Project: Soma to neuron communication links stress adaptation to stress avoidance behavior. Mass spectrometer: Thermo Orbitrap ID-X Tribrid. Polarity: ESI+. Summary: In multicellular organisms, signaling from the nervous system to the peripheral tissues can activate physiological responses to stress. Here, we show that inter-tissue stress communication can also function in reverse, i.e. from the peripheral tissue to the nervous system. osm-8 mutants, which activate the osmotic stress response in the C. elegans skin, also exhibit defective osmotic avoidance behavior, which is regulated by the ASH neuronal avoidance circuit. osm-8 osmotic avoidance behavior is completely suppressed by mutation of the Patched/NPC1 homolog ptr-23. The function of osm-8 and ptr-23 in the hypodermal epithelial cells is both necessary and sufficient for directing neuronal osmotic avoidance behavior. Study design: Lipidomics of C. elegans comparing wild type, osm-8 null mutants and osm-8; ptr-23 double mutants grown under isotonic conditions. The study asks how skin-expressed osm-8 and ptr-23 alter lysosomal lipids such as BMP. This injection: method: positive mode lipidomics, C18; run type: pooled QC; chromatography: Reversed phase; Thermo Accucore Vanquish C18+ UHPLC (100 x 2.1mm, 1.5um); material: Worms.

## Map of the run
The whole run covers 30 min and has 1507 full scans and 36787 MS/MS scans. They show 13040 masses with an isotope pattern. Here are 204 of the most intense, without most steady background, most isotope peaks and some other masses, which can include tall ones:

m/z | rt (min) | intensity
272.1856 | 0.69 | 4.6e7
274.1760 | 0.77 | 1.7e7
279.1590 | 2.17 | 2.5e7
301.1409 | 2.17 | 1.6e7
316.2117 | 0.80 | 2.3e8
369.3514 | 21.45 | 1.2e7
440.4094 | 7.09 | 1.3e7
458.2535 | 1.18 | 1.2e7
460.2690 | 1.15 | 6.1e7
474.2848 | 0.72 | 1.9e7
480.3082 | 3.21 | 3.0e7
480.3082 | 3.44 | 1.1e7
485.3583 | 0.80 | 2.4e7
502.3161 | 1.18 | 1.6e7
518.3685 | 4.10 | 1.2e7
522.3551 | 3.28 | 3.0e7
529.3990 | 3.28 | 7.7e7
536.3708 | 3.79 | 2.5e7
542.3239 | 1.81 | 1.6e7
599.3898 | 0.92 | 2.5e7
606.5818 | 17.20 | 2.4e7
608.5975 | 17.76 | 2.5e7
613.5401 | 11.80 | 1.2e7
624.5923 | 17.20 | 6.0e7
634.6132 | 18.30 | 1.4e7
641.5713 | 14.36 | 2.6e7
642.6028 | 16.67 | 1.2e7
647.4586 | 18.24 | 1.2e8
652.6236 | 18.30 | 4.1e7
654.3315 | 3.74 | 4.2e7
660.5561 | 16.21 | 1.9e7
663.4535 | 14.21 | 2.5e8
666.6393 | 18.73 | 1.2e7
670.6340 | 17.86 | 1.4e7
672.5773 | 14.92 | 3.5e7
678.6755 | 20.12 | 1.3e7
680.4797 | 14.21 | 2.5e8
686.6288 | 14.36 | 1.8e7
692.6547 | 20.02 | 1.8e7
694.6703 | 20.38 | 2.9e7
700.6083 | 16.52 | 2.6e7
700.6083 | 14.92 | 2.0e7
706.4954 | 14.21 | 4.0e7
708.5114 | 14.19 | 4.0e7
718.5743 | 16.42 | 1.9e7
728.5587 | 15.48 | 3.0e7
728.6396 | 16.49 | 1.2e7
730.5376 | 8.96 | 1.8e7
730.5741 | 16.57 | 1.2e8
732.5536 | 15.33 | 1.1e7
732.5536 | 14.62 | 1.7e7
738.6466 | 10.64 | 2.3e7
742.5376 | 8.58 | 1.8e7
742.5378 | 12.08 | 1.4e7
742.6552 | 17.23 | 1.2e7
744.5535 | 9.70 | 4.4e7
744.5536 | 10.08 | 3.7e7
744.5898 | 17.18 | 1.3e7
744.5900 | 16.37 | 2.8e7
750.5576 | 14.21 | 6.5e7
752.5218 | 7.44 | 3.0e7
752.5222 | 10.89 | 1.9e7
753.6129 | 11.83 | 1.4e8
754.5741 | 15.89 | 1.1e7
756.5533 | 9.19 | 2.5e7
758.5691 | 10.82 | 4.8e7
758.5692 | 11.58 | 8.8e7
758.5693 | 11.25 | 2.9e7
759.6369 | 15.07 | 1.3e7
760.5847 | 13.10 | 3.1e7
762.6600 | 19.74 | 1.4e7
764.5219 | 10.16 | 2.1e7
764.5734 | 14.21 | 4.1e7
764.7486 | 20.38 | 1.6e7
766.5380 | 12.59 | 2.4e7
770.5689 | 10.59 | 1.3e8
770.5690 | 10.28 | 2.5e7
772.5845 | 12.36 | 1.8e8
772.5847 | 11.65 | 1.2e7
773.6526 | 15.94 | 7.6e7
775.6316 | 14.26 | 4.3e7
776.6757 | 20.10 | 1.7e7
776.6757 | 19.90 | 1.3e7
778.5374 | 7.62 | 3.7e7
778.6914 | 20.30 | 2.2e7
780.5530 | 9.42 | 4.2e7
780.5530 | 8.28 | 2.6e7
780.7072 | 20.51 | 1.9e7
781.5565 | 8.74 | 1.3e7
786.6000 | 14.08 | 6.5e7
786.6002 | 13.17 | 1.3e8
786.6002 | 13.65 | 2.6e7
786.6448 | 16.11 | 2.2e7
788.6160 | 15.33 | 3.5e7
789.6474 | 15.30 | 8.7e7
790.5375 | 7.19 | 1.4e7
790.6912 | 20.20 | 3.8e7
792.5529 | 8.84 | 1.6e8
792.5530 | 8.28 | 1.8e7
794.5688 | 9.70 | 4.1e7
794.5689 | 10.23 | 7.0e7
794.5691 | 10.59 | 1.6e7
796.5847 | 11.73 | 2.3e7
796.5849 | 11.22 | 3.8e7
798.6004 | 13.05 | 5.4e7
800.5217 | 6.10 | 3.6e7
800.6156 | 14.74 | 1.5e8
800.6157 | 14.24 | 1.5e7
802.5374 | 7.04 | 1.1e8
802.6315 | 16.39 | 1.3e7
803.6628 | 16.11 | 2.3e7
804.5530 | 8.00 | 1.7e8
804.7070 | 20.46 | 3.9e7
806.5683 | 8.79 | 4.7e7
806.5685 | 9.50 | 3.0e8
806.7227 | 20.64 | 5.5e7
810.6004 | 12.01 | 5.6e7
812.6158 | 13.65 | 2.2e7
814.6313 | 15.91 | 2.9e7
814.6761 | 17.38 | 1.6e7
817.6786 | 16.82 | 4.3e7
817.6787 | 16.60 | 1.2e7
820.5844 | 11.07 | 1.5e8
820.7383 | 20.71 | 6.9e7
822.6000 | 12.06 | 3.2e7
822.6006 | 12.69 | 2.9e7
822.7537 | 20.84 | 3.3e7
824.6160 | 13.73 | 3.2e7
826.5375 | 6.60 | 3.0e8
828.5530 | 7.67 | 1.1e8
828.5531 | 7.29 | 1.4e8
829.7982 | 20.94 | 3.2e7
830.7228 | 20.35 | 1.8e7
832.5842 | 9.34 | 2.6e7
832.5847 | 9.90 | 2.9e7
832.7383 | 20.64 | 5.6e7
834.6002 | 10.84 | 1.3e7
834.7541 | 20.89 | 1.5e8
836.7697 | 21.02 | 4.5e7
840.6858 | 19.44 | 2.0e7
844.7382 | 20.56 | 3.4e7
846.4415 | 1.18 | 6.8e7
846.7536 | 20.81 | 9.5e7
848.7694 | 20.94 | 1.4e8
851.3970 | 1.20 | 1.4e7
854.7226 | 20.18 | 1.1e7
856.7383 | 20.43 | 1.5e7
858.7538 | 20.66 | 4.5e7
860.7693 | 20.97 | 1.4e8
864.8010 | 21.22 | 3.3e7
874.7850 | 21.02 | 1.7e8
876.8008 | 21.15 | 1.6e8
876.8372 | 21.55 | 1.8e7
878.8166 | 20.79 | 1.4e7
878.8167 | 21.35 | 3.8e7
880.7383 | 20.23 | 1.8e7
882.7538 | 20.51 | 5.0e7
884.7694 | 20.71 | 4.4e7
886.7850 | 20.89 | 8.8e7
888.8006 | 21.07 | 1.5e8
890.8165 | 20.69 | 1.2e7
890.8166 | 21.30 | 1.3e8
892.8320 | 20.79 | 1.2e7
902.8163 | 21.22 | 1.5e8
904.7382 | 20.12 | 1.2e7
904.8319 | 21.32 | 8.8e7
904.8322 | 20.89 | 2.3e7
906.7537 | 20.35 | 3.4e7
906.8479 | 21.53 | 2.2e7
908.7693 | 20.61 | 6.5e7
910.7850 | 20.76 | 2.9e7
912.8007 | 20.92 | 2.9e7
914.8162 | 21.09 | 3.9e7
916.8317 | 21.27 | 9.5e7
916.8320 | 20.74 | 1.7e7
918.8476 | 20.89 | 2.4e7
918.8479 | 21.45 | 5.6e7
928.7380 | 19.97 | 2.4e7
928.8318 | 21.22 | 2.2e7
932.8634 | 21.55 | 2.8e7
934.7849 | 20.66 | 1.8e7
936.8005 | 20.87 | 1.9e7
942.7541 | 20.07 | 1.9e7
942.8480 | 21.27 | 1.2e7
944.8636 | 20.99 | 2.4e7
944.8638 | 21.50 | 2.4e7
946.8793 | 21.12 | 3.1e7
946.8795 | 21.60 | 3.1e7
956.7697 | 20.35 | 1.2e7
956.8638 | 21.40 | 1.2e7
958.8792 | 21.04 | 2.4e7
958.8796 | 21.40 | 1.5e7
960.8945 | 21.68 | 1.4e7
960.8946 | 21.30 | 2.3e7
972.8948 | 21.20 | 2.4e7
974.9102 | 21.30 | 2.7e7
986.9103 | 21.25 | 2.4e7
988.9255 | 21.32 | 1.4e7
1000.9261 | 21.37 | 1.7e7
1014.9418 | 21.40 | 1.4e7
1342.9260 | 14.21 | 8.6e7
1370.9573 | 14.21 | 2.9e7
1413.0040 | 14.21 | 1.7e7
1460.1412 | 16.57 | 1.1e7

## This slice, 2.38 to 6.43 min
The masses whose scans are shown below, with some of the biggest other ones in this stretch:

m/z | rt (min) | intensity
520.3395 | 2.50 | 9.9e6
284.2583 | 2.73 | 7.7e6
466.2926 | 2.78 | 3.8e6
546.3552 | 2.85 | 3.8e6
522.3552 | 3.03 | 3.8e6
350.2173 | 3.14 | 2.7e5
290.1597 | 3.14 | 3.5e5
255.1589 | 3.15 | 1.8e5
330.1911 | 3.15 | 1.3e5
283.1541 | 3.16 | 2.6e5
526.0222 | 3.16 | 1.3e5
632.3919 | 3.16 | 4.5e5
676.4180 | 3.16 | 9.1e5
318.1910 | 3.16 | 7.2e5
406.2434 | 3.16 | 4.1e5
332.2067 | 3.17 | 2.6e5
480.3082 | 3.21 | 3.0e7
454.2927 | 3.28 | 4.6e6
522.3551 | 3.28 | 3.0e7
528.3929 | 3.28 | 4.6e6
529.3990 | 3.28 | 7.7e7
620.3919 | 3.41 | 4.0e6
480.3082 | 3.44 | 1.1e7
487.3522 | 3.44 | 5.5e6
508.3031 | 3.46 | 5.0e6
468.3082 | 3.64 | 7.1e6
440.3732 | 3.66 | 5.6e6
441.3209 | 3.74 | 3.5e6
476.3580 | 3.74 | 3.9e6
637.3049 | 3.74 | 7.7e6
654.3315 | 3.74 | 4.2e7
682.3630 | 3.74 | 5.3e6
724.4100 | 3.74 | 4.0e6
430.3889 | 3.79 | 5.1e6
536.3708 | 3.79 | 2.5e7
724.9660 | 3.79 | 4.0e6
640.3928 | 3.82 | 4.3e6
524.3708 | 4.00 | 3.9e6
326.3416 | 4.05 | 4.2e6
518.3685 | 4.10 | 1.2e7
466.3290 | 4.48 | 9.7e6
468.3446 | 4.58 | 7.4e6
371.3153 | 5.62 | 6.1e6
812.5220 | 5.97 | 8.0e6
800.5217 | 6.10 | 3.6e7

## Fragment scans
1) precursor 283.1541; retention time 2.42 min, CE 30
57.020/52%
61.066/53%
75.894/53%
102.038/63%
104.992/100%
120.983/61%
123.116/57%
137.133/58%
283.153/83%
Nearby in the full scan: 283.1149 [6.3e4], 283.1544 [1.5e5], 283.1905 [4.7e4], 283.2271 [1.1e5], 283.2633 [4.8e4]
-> Best ion formula, uncertain: C15H23O5+. A better scan would help confirm this. The spectrum may be mixed.

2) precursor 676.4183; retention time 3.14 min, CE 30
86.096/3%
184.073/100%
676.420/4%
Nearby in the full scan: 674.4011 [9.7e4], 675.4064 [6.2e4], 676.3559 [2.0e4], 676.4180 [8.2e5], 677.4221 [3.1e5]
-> Likely the lipid PC 26:3;O2 (C34H62NO10P, [M+H]+). (p = 0.87).
Fragment ions: 184.073 C5H15NO4P+; 676.420 C34H63NO10P+ precursor

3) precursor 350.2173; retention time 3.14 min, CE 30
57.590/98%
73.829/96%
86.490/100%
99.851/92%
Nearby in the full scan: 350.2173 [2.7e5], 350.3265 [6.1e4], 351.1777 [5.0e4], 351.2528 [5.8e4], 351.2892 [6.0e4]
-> Best ion formula, uncertain: C16H32NO7+. A better scan would help confirm this. Some main peaks are unassigned, so the spectrum may be mixed.

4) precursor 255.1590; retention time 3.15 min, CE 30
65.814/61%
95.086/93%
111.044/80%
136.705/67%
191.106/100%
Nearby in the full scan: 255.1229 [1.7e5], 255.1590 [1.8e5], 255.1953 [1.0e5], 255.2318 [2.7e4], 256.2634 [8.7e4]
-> Composition C14H23O4+; not identified further. (p = 0.91) The spectrum may be mixed.
Fragment ions: 95.086 C7H11+; 111.044 C6H7O2+; 191.106 C12H15O2+

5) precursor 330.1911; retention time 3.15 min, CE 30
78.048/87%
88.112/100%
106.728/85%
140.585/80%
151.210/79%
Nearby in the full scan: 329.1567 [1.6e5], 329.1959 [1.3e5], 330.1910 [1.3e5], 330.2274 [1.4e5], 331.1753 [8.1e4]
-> Best ion formula, uncertain: C16H28NO6+. A better scan would help confirm this. Some main peaks are unassigned, so the spectrum may be mixed. The spectrum may be mixed.

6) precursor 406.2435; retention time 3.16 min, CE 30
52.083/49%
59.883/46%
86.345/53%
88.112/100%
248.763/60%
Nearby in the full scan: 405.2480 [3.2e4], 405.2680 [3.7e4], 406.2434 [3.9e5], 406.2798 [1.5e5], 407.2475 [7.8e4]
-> Best ion formula, uncertain: C19H36NO8+. A better scan would help confirm this. Some main peaks are unassigned, so the spectrum may be mixed.

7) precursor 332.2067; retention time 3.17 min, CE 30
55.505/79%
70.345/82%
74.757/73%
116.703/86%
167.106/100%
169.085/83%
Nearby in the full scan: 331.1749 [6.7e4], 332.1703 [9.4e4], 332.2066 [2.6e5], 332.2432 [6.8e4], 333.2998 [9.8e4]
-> Composition C16H30NO6+; not identified further. A better scan would help confirm this. Some main peaks are unassigned, so the spectrum may be mixed.

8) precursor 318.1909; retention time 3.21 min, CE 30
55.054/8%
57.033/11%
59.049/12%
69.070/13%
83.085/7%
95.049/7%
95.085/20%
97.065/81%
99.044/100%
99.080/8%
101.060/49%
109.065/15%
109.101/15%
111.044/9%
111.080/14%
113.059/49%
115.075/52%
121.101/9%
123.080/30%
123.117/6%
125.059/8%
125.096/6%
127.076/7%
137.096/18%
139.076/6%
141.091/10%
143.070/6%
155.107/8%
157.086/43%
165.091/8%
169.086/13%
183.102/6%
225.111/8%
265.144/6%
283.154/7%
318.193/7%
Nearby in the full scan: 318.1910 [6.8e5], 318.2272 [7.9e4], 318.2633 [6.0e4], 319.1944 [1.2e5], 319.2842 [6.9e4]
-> Composition C15H28NO6+; not identified further. (p = 0.98).
Fragment ions: 55.054 C4H7+; 57.033 C3H5O+; 59.049 C3H7O+; 69.070 C5H9+; 83.085 C6H11+; 95.049 C6H7O+; 95.085 C7H11+; 97.065 C6H9O+; 99.044 C5H7O2+; 99.080 C6H11O+; 101.060 C5H9O2+; 109.065 C7H9O+; 109.101 C8H13+; 111.044 C6H7O2+; 111.080 C7H11O+; 113.059 C6H9O2+; 115.075 C6H11O2+; 121.101 C9H13+; 123.080 C8H11O+; 123.117 C9H15+; 125.059 C7H9O2+; 125.096 C8H13O+; 127.076 C7H11O2+; 137.096 C9H13O+; 139.076 C8H11O2+; 141.091 C8H13O2+; 143.070 C7H11O3+; 155.107 C9H15O2+; 157.086 C8H13O3+; 165.091 C10H13O2+; 169.086 C9H13O3+; 183.102 C10H15O3+; 225.111 C12H17O4+; 265.144 C15H21O4+ loss of 2 H2O + NH3; 283.154 C15H23O5+ loss of H2O + NH3; 318.193 C15H28NO6+ precursor

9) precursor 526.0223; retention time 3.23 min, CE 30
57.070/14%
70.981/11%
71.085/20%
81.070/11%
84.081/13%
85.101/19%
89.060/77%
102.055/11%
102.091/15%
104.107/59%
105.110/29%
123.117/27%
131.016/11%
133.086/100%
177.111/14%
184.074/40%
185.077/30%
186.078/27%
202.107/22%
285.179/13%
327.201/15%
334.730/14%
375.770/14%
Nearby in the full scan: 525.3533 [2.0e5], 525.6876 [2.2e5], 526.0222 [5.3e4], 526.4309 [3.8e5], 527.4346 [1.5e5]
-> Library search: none. No formula scored well. Low-mass fragments fit 133.086 C6H13O3+, 123.117 C9H15+, 104.107 C5H14NO+, 102.091 C5H12NO+, 102.055 C4H8NO2+, 89.060 C4H9O2+, 85.101 C6H13+, 84.081 C5H10N+, 81.070 C6H9+, 71.085 C5H11+, 57.070 C4H9+. Possible markers: 133.086 (polyethylene glycol unit), 104.107 (choline), 89.060 (polyethylene glycol unit). The spectrum may be mixed.

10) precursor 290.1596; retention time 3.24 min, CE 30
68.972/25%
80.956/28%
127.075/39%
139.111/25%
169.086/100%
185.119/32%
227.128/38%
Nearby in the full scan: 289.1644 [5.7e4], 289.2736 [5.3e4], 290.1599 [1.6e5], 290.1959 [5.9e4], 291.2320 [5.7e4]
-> C13H24NO6+; most likely C13H20O6 as [M+NH4]+. No structure assigned. (p = 0.91).
Fragment ions: 127.075 C7H11O2+; 139.111 C9H15O+; 169.086 C9H13O3+; 227.128 C12H19O4+ loss of CH5NO2

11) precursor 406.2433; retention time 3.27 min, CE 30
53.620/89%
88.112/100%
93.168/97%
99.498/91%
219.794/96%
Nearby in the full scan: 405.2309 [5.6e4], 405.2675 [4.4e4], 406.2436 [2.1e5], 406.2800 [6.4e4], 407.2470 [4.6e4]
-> Best ion formula, uncertain: C19H36NO8+. A better scan would help confirm this. Some main peaks are unassigned, so the spectrum may be mixed.

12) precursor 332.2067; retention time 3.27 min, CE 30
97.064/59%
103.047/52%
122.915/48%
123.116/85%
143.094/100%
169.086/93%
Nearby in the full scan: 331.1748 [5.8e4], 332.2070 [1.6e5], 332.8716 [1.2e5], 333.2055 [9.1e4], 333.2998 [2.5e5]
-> Composition C16H30NO6+; not identified further. A better scan would help confirm this. (p = 0.92).
Fragment ions: 97.064 C6H9O+; 123.116 C9H15+; 169.086 C9H13O3+

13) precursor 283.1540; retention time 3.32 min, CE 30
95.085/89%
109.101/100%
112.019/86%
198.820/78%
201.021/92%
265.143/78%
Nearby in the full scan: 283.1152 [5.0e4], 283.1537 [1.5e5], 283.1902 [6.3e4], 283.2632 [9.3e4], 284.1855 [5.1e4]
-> Best ion formula, uncertain: C15H23O5+. (p = 0.71) The spectrum may be mixed.
Structure candidates for C15H22O5 [M+H]+, most likely first: CCCCC(C)CCCC1=C(O)C(=CC(=O)O)OC1=O (0.08); CC1C2(O)CC34CC(=O)OC3(CC(O)C4C)C1(C)CO2 (0.05); Paecilomycine B, CC1=CC2OCC3(O)C(O)C4(O)CC3(C)C2(CC1)CO4 (0.03); other (0.84)
Fragment ions: 95.085 C7H11+; 109.101 C8H13+; 265.143 C15H21O4+ loss of H2O

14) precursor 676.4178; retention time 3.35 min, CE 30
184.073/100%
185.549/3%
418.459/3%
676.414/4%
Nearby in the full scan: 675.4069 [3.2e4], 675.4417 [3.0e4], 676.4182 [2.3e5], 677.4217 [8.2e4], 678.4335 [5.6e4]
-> Best ion formula, uncertain: C34H63NO10P+. A better scan would help confirm this. (p = 0.71).
Fragment ions: 184.073 C5H15NO4P+; 676.414 C34H63NO10P+ precursor

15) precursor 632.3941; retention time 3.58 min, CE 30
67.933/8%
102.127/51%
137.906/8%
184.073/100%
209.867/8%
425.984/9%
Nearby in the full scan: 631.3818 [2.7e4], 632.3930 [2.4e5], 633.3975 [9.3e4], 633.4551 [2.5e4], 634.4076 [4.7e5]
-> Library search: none. Ranked ion formulas (unconfirmed): C39H54NO6+, score 0.52. Low-mass fragments fit 102.127 C6H16N+.

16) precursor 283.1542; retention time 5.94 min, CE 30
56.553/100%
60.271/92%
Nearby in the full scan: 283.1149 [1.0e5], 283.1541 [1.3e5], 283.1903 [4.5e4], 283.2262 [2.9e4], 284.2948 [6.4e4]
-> Best ion formula, uncertain: C15H23O5+. Another ion of the same compound would help confirm this. Some main peaks are unassigned, so the spectrum may be mixed. The spectrum may be mixed.

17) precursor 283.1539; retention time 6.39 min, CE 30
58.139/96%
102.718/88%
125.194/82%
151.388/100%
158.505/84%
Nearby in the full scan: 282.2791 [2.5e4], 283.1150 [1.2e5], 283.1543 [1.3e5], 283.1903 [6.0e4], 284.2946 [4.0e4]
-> Best ion formula, uncertain: C15H23O5+. Another ion of the same compound would help confirm this. Some main peaks are unassigned, so the spectrum may be mixed. The spectrum may be mixed.

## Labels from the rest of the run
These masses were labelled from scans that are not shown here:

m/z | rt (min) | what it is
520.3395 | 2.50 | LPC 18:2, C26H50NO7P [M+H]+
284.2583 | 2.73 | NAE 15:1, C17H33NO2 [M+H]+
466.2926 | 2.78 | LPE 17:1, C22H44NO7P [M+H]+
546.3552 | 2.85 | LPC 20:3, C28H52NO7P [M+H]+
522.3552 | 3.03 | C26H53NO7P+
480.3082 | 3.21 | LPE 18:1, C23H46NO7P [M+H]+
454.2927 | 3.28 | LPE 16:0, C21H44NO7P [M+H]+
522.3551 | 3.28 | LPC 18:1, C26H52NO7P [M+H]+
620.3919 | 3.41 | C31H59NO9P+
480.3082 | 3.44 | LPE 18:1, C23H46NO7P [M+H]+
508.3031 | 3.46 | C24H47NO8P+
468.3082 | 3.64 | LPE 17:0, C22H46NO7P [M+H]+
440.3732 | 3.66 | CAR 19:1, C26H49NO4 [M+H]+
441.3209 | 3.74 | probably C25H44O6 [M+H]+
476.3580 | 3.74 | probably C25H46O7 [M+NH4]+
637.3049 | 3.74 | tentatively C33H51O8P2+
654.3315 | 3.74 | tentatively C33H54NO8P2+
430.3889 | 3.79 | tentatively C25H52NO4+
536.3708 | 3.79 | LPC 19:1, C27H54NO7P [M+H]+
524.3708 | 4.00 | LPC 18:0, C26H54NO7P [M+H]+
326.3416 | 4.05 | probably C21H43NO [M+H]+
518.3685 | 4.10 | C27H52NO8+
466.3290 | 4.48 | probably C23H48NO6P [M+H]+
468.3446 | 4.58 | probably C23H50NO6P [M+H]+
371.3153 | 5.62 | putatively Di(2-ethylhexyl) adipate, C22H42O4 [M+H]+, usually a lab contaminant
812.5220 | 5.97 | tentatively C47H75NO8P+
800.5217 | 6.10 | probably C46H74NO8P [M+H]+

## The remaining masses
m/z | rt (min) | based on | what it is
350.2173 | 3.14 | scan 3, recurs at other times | tentatively C16H32NO7+ (the spectrum may be mixed) (perhaps background, or a peak's tail)
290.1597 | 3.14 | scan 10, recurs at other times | probably C13H20O6 [M+NH4]+ (perhaps background, or a peak's tail)
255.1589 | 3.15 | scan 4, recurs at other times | C14H23O4+ (the spectrum may be mixed) (perhaps background, or a peak's tail)
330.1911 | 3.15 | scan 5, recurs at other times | tentatively C16H28NO6+ (the spectrum may be mixed) (perhaps background, or a peak's tail)
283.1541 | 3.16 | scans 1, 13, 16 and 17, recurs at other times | tentatively C15H23O5+ (the spectrum may be mixed) (perhaps background, or a peak's tail)
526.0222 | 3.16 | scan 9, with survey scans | probably an isotope peak of 525.6878
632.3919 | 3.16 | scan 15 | unknown
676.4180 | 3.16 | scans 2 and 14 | likely PC 26:3;O2, C34H62NO10P [M+H]+
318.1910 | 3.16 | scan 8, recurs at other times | C15H28NO6+ (perhaps background, or a peak's tail)
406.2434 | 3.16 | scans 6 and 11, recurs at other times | tentatively C19H36NO8+ (the spectrum may be mixed) (perhaps background, or a peak's tail)
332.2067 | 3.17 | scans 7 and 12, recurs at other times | probably C16H30NO6+ (the spectrum may be mixed) (perhaps background, or a peak's tail)
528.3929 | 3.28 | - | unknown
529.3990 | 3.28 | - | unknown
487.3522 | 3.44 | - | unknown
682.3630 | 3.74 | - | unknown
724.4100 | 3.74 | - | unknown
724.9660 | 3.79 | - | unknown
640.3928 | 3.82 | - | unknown